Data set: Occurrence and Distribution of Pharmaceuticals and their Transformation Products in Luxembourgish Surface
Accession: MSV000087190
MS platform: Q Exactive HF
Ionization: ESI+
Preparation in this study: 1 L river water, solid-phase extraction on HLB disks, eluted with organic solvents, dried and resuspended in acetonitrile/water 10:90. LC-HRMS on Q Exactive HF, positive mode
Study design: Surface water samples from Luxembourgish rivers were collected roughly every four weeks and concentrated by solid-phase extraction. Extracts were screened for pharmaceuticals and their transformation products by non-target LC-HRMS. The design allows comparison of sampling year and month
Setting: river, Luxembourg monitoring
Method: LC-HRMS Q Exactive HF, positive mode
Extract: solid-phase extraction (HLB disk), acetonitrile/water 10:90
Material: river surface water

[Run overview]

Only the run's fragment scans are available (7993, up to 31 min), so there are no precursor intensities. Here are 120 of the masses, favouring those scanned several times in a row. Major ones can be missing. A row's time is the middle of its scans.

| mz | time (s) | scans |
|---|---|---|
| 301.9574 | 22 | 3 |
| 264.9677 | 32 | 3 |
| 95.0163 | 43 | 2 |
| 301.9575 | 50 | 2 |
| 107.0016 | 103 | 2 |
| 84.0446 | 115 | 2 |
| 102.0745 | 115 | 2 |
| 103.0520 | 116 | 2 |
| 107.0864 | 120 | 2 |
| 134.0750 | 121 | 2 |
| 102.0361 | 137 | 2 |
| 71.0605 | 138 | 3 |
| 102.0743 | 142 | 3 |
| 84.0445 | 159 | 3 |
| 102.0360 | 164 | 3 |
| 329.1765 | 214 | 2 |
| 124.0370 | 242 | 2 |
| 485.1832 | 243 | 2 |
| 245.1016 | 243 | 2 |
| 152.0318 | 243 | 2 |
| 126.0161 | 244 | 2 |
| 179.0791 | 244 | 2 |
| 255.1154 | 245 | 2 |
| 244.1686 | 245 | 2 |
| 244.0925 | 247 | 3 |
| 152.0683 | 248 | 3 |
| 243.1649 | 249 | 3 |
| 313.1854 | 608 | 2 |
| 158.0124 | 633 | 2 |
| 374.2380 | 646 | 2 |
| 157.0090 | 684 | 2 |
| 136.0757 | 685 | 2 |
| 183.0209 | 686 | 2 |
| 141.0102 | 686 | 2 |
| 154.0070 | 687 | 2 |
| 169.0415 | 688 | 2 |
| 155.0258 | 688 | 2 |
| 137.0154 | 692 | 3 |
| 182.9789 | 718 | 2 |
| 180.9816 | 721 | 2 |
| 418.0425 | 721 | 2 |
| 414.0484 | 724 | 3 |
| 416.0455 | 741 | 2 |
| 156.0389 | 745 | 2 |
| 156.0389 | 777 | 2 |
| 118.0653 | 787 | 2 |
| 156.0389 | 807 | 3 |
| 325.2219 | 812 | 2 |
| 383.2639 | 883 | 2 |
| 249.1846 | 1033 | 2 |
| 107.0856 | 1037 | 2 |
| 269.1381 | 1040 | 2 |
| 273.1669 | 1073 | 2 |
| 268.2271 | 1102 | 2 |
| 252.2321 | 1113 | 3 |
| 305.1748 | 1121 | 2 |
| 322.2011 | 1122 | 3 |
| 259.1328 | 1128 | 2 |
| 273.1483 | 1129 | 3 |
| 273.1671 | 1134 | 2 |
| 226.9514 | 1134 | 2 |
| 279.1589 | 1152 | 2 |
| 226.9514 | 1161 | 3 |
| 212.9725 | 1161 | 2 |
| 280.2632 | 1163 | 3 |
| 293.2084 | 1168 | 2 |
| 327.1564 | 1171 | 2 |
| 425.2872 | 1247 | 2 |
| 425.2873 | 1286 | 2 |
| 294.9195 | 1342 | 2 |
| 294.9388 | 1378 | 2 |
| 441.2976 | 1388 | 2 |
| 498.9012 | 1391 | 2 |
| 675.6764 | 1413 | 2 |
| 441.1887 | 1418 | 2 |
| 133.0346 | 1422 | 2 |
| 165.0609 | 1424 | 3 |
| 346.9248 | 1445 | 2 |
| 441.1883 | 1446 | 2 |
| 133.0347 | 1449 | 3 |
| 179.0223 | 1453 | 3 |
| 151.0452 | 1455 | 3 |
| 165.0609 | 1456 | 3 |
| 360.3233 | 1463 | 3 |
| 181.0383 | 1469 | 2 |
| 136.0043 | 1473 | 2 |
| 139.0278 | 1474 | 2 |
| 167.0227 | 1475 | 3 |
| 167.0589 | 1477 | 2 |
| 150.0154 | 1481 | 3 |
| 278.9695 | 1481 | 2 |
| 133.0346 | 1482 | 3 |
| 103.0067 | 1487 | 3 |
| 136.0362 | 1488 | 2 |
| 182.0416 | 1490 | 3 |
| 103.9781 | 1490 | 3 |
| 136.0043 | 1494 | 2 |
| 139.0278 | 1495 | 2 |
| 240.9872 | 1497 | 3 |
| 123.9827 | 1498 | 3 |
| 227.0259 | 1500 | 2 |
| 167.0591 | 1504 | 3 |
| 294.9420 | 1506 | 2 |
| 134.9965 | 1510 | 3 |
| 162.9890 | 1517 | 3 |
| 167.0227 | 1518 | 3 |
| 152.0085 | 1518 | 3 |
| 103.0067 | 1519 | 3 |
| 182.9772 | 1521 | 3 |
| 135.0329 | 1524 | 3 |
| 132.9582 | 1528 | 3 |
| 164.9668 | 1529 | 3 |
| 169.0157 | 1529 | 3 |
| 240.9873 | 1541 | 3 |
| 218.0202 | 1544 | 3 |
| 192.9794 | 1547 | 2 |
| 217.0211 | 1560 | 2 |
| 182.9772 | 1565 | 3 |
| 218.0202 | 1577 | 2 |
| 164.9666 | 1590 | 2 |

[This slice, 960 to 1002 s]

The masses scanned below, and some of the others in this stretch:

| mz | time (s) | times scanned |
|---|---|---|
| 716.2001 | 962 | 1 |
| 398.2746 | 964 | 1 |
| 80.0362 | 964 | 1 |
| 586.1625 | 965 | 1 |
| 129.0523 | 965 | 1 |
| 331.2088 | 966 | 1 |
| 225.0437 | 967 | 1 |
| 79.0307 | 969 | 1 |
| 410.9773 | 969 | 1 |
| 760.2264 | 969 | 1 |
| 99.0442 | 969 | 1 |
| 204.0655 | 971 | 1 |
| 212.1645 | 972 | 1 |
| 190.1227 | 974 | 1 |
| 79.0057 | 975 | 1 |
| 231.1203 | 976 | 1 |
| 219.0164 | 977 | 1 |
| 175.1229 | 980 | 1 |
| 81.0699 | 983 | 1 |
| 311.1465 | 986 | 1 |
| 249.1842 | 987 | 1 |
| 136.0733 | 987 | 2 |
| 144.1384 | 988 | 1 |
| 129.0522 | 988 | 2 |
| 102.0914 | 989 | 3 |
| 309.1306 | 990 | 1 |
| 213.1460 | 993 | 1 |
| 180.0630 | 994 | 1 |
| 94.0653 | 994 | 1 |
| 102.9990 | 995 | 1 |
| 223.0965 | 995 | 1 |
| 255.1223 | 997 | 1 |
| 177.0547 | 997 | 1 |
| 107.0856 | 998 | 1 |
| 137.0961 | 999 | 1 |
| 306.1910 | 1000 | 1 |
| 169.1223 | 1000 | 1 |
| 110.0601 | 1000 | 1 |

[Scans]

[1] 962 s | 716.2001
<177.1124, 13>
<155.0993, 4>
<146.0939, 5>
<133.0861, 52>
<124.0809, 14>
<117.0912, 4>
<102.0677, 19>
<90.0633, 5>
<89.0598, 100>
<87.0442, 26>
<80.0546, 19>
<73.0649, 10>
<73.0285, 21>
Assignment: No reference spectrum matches. No formula scored well. Fragments with one fitting formula: 133.0861 C6H13O3+, 89.0598 C4H9O2+, 87.0442 C4H7O2+, 73.0649 C4H9O+, 73.0285 C3H5O2+.

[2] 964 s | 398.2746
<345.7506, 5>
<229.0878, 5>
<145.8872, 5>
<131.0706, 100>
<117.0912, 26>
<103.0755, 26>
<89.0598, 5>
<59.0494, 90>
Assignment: Likely formula C18H36O8 ([M+NH4]+, ion C18H40NO8+).
Chance of each structure for C18H36O8 [M+NH4]+:
0.20 CC(O)COC(C)COC(C)COC(C)COC(C)COC(C)C(=O)O (in silico)
0.03 CC(O)COC(C)COC(C)COC(C)C(=O)OC(C)COC(C)CO
0.77 not listed
Assigned peaks:
59.0494: C3H7O+
89.0598: C4H9O2+
103.0755: C5H11O2+
117.0912: C6H13O2+
131.0706: C6H11O3+

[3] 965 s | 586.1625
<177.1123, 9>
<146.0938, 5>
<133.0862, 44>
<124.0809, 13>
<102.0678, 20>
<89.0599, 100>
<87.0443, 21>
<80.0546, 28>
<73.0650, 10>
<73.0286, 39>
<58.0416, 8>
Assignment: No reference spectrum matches. Tentative formulas, best first: C21H32NO18+, score 0.49. Fragments with one fitting formula: 133.0862 C6H13O3+, 89.0599 C4H9O2+, 87.0443 C4H7O2+, 73.0650 C4H9O+, 73.0286 C3H5O2+.

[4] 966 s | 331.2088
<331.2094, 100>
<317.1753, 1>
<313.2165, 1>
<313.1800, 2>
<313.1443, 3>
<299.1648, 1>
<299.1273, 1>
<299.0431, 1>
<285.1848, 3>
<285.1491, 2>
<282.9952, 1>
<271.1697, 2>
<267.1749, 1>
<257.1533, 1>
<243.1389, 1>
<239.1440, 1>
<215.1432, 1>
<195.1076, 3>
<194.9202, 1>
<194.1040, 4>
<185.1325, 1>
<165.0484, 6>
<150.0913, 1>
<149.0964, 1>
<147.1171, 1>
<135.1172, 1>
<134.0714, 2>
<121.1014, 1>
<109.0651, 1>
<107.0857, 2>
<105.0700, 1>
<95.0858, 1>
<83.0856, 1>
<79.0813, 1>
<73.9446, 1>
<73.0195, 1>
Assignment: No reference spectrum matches. No formula scored well. Fragments with one fitting formula: 149.0964 C10H13O+, 147.1171 C11H15+, 135.1172 C10H15+, 134.0714 C7H8N3+, 121.1014 C9H13+, 109.0651 C7H9O+, 107.0857 C8H11+, 105.0700 C8H9+, 95.0858 C7H11+, 83.0856 C6H11+.

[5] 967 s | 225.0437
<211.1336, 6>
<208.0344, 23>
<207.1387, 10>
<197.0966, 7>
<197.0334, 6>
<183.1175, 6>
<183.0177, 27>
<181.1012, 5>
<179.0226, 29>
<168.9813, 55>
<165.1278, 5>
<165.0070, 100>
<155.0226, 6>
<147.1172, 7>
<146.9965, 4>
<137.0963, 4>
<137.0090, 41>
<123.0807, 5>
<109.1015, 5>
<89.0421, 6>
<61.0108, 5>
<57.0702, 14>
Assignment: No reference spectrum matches. No formula scored well. Mass differences fit C4H8 to 168.9813. Fragments with one fitting formula: 57.0702 C4H9+.

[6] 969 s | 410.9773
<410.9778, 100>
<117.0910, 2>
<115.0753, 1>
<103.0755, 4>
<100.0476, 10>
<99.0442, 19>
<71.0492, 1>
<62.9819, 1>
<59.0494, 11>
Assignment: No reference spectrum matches. No formula scored well. Fragments with one fitting formula: 117.0910 C6H13O2+, 103.0755 C5H11O2+, 99.0442 C5H7O2+, 71.0492 C4H7O+, 59.0494 C3H7O+.

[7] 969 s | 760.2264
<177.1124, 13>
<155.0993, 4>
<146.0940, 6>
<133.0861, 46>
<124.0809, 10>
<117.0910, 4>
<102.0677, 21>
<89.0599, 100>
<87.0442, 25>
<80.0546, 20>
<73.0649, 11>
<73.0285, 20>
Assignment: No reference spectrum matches. No formula scored well. Fragments with one fitting formula: 133.0861 C6H13O3+, 89.0599 C4H9O2+, 87.0442 C4H7O2+, 73.0649 C4H9O+, 73.0285 C3H5O2+.

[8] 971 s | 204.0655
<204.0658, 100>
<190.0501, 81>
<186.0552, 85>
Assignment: Likely formula C11H9NO3 ([M+H]+, ion C11H10NO3+).
Assigned peaks:
186.0552: C11H8NO2+ loss of H2O
190.0501: C10H8NO3+ loss of CH2
204.0658: C11H10NO3+ (precursor)

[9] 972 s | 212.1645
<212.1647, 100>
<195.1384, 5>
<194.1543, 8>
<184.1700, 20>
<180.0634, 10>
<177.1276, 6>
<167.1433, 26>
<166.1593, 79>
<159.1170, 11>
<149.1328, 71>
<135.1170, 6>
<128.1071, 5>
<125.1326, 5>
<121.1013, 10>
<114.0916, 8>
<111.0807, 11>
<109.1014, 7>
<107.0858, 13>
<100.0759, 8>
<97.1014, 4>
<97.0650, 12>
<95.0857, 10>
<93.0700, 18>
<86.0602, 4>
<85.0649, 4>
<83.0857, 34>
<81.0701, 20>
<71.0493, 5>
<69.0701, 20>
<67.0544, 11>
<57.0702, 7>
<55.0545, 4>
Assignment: The ion is C12H22NO2+.
Chance of each structure:
0.16 azacyclotridecane-2,13-dione, O=C1CCCCCCCCCCC(=O)N1 as [M+H]+
0.09 12-amino-12-oxododecanoic acid, NC(=O)CCCCCCCCCCC(=O)O as [M+H-H2O]+ (in silico)
0.75 not listed
Assigned peaks:
55.0545: C4H7+
57.0702: C4H9+
67.0544: C5H7+
69.0701: C5H9+
71.0493: C4H7O+
81.0701: C6H9+
83.0857: C6H11+
85.0649: C5H9O+
86.0602: C4H8NO+
93.0700: C7H9+
95.0857: C7H11+
97.0650: C6H9O+
97.1014: C7H13+
100.0759: C5H10NO+
107.0858: C8H11+
109.1014: C8H13+
111.0807: C7H11O+
114.0916: C6H12NO+ loss of C6H10O
121.1013: C9H13+ loss of C3H9NO2
125.1326: C9H17+ loss of C3H5NO2
128.1071: C7H14NO+ loss of C5H8O
135.1170: C10H15+ loss of C2H7NO2
149.1328: C11H17+ loss of CH5NO2
159.1170: C12H15+ loss of 2 H2O + NH3
166.1593: C11H20N+ loss of CH2O2
167.1433: C11H19O+ loss of CH3NO
177.1276: C12H17O+ loss of H2O + NH3
184.1700: C11H22NO+ loss of CO
194.1543: C12H20NO+ loss of H2O
195.1384: C12H19O2+ loss of NH3
212.1647: C12H22NO2+ (precursor)

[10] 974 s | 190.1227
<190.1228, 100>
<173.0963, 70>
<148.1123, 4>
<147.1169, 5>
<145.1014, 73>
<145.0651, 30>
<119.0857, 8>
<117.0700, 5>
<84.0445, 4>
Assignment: The ion is C12H16NO+.
Assigned peaks:
84.0445: C4H6NO+
117.0700: C9H9+ loss of C3H7NO
119.0857: C9H11+ loss of C3H5NO
145.0651: C10H9O+ loss of C2H7N
145.1014: C11H13+ loss of CH3NO
147.1169: C11H15+ loss of HNCO
148.1123: C10H14N+ loss of C2H2O
173.0963: C12H13O+ loss of NH3
190.1228: C12H16NO+ (precursor)

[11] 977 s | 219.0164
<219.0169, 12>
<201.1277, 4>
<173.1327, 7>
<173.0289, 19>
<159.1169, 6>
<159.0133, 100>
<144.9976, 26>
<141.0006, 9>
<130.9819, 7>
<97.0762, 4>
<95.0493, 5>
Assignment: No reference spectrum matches. No formula scored well.

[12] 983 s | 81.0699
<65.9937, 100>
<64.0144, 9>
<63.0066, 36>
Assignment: Best ion formula, uncertain: C6H9+. May be an in-source fragment.

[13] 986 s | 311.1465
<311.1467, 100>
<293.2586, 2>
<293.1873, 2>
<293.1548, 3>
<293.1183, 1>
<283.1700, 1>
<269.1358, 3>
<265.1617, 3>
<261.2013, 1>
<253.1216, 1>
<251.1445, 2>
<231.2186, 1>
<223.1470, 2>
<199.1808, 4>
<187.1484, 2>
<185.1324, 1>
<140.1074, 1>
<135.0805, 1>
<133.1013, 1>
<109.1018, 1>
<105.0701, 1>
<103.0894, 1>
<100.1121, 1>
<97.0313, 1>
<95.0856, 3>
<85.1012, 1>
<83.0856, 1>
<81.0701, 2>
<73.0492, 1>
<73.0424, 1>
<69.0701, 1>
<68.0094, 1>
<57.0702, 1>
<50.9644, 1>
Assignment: Best ion formula, uncertain: C14H24NaO6+. The call may need more than this one scan.

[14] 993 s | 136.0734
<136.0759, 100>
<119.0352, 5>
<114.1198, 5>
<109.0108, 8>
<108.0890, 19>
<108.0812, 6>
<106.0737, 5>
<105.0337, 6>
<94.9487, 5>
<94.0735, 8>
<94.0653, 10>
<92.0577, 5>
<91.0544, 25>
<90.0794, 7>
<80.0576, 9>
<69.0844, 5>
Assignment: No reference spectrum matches. No formula scored well. Fragments with one fitting formula: 94.0653 C6H8N+.

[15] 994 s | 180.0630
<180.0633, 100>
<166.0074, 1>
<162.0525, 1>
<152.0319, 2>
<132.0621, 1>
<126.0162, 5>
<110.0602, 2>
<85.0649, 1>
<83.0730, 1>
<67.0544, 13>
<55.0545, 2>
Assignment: Best ion formula, uncertain: C7H9F3NO+. May be an in-source fragment.
Assigned peaks:
55.0545: C4H7+
67.0544: C5H7+
85.0649: C5H9O+ loss of C2F3N
110.0602: C6H8NO+ loss of CHF3
126.0162: C3H3F3NO+ loss of C4H6
132.0621: C6H8F2N+ loss of CHFO
152.0319: C5H5F3NO+ loss of C2H4
162.0525: C7H7F3N+ loss of H2O
180.0633: C7H9F3NO+ (precursor)

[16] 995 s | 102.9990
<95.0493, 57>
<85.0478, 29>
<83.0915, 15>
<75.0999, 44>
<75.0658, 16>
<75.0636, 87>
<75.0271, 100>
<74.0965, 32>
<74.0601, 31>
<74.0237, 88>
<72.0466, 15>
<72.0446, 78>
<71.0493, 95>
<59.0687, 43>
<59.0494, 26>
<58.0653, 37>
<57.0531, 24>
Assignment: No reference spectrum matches. No formula scored well.

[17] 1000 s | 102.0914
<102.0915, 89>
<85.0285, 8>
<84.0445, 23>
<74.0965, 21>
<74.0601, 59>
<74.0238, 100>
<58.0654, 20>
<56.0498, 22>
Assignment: The ion is C5H12NO+.

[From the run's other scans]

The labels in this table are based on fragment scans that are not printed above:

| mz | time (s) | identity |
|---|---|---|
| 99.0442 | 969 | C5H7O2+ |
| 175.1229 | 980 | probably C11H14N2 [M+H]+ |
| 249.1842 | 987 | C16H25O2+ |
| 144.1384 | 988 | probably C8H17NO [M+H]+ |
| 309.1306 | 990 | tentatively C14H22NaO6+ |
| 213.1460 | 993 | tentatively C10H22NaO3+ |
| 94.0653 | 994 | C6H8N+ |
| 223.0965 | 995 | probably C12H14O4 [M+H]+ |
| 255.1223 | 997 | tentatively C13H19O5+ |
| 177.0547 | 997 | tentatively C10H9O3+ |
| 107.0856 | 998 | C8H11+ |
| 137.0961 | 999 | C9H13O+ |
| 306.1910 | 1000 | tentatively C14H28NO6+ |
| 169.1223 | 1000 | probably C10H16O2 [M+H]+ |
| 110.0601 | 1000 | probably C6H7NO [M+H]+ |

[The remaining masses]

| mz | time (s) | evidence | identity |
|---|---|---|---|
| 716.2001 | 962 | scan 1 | unlabelled |
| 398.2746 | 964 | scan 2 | probably C18H36O8 [M+NH4]+ |
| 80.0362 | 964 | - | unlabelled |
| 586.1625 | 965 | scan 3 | unlabelled |
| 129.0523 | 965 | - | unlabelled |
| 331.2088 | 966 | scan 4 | unlabelled |
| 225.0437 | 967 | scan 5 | unlabelled |
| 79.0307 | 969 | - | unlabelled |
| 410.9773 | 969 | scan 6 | unlabelled |
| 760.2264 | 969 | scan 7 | unlabelled |
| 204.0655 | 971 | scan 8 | probably C11H9NO3 [M+H]+ |
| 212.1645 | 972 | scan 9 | C12H22NO2+ |
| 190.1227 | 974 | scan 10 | C12H16NO+ |
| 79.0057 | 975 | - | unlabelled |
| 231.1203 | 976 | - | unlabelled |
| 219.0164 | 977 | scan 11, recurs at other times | unlabelled (perhaps background, or a peak's tail) |
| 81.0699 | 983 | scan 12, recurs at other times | tentatively C6H9+ (perhaps background, or a peak's tail) |
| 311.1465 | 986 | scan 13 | tentatively C14H24NaO6+ |
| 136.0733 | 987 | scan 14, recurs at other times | unlabelled (perhaps background, or a peak's tail) |
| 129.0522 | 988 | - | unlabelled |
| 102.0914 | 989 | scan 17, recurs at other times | probably C5H12NO+ (perhaps background, or a peak's tail) |
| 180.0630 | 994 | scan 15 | tentatively C7H9F3NO+ |
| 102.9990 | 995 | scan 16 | unlabelled |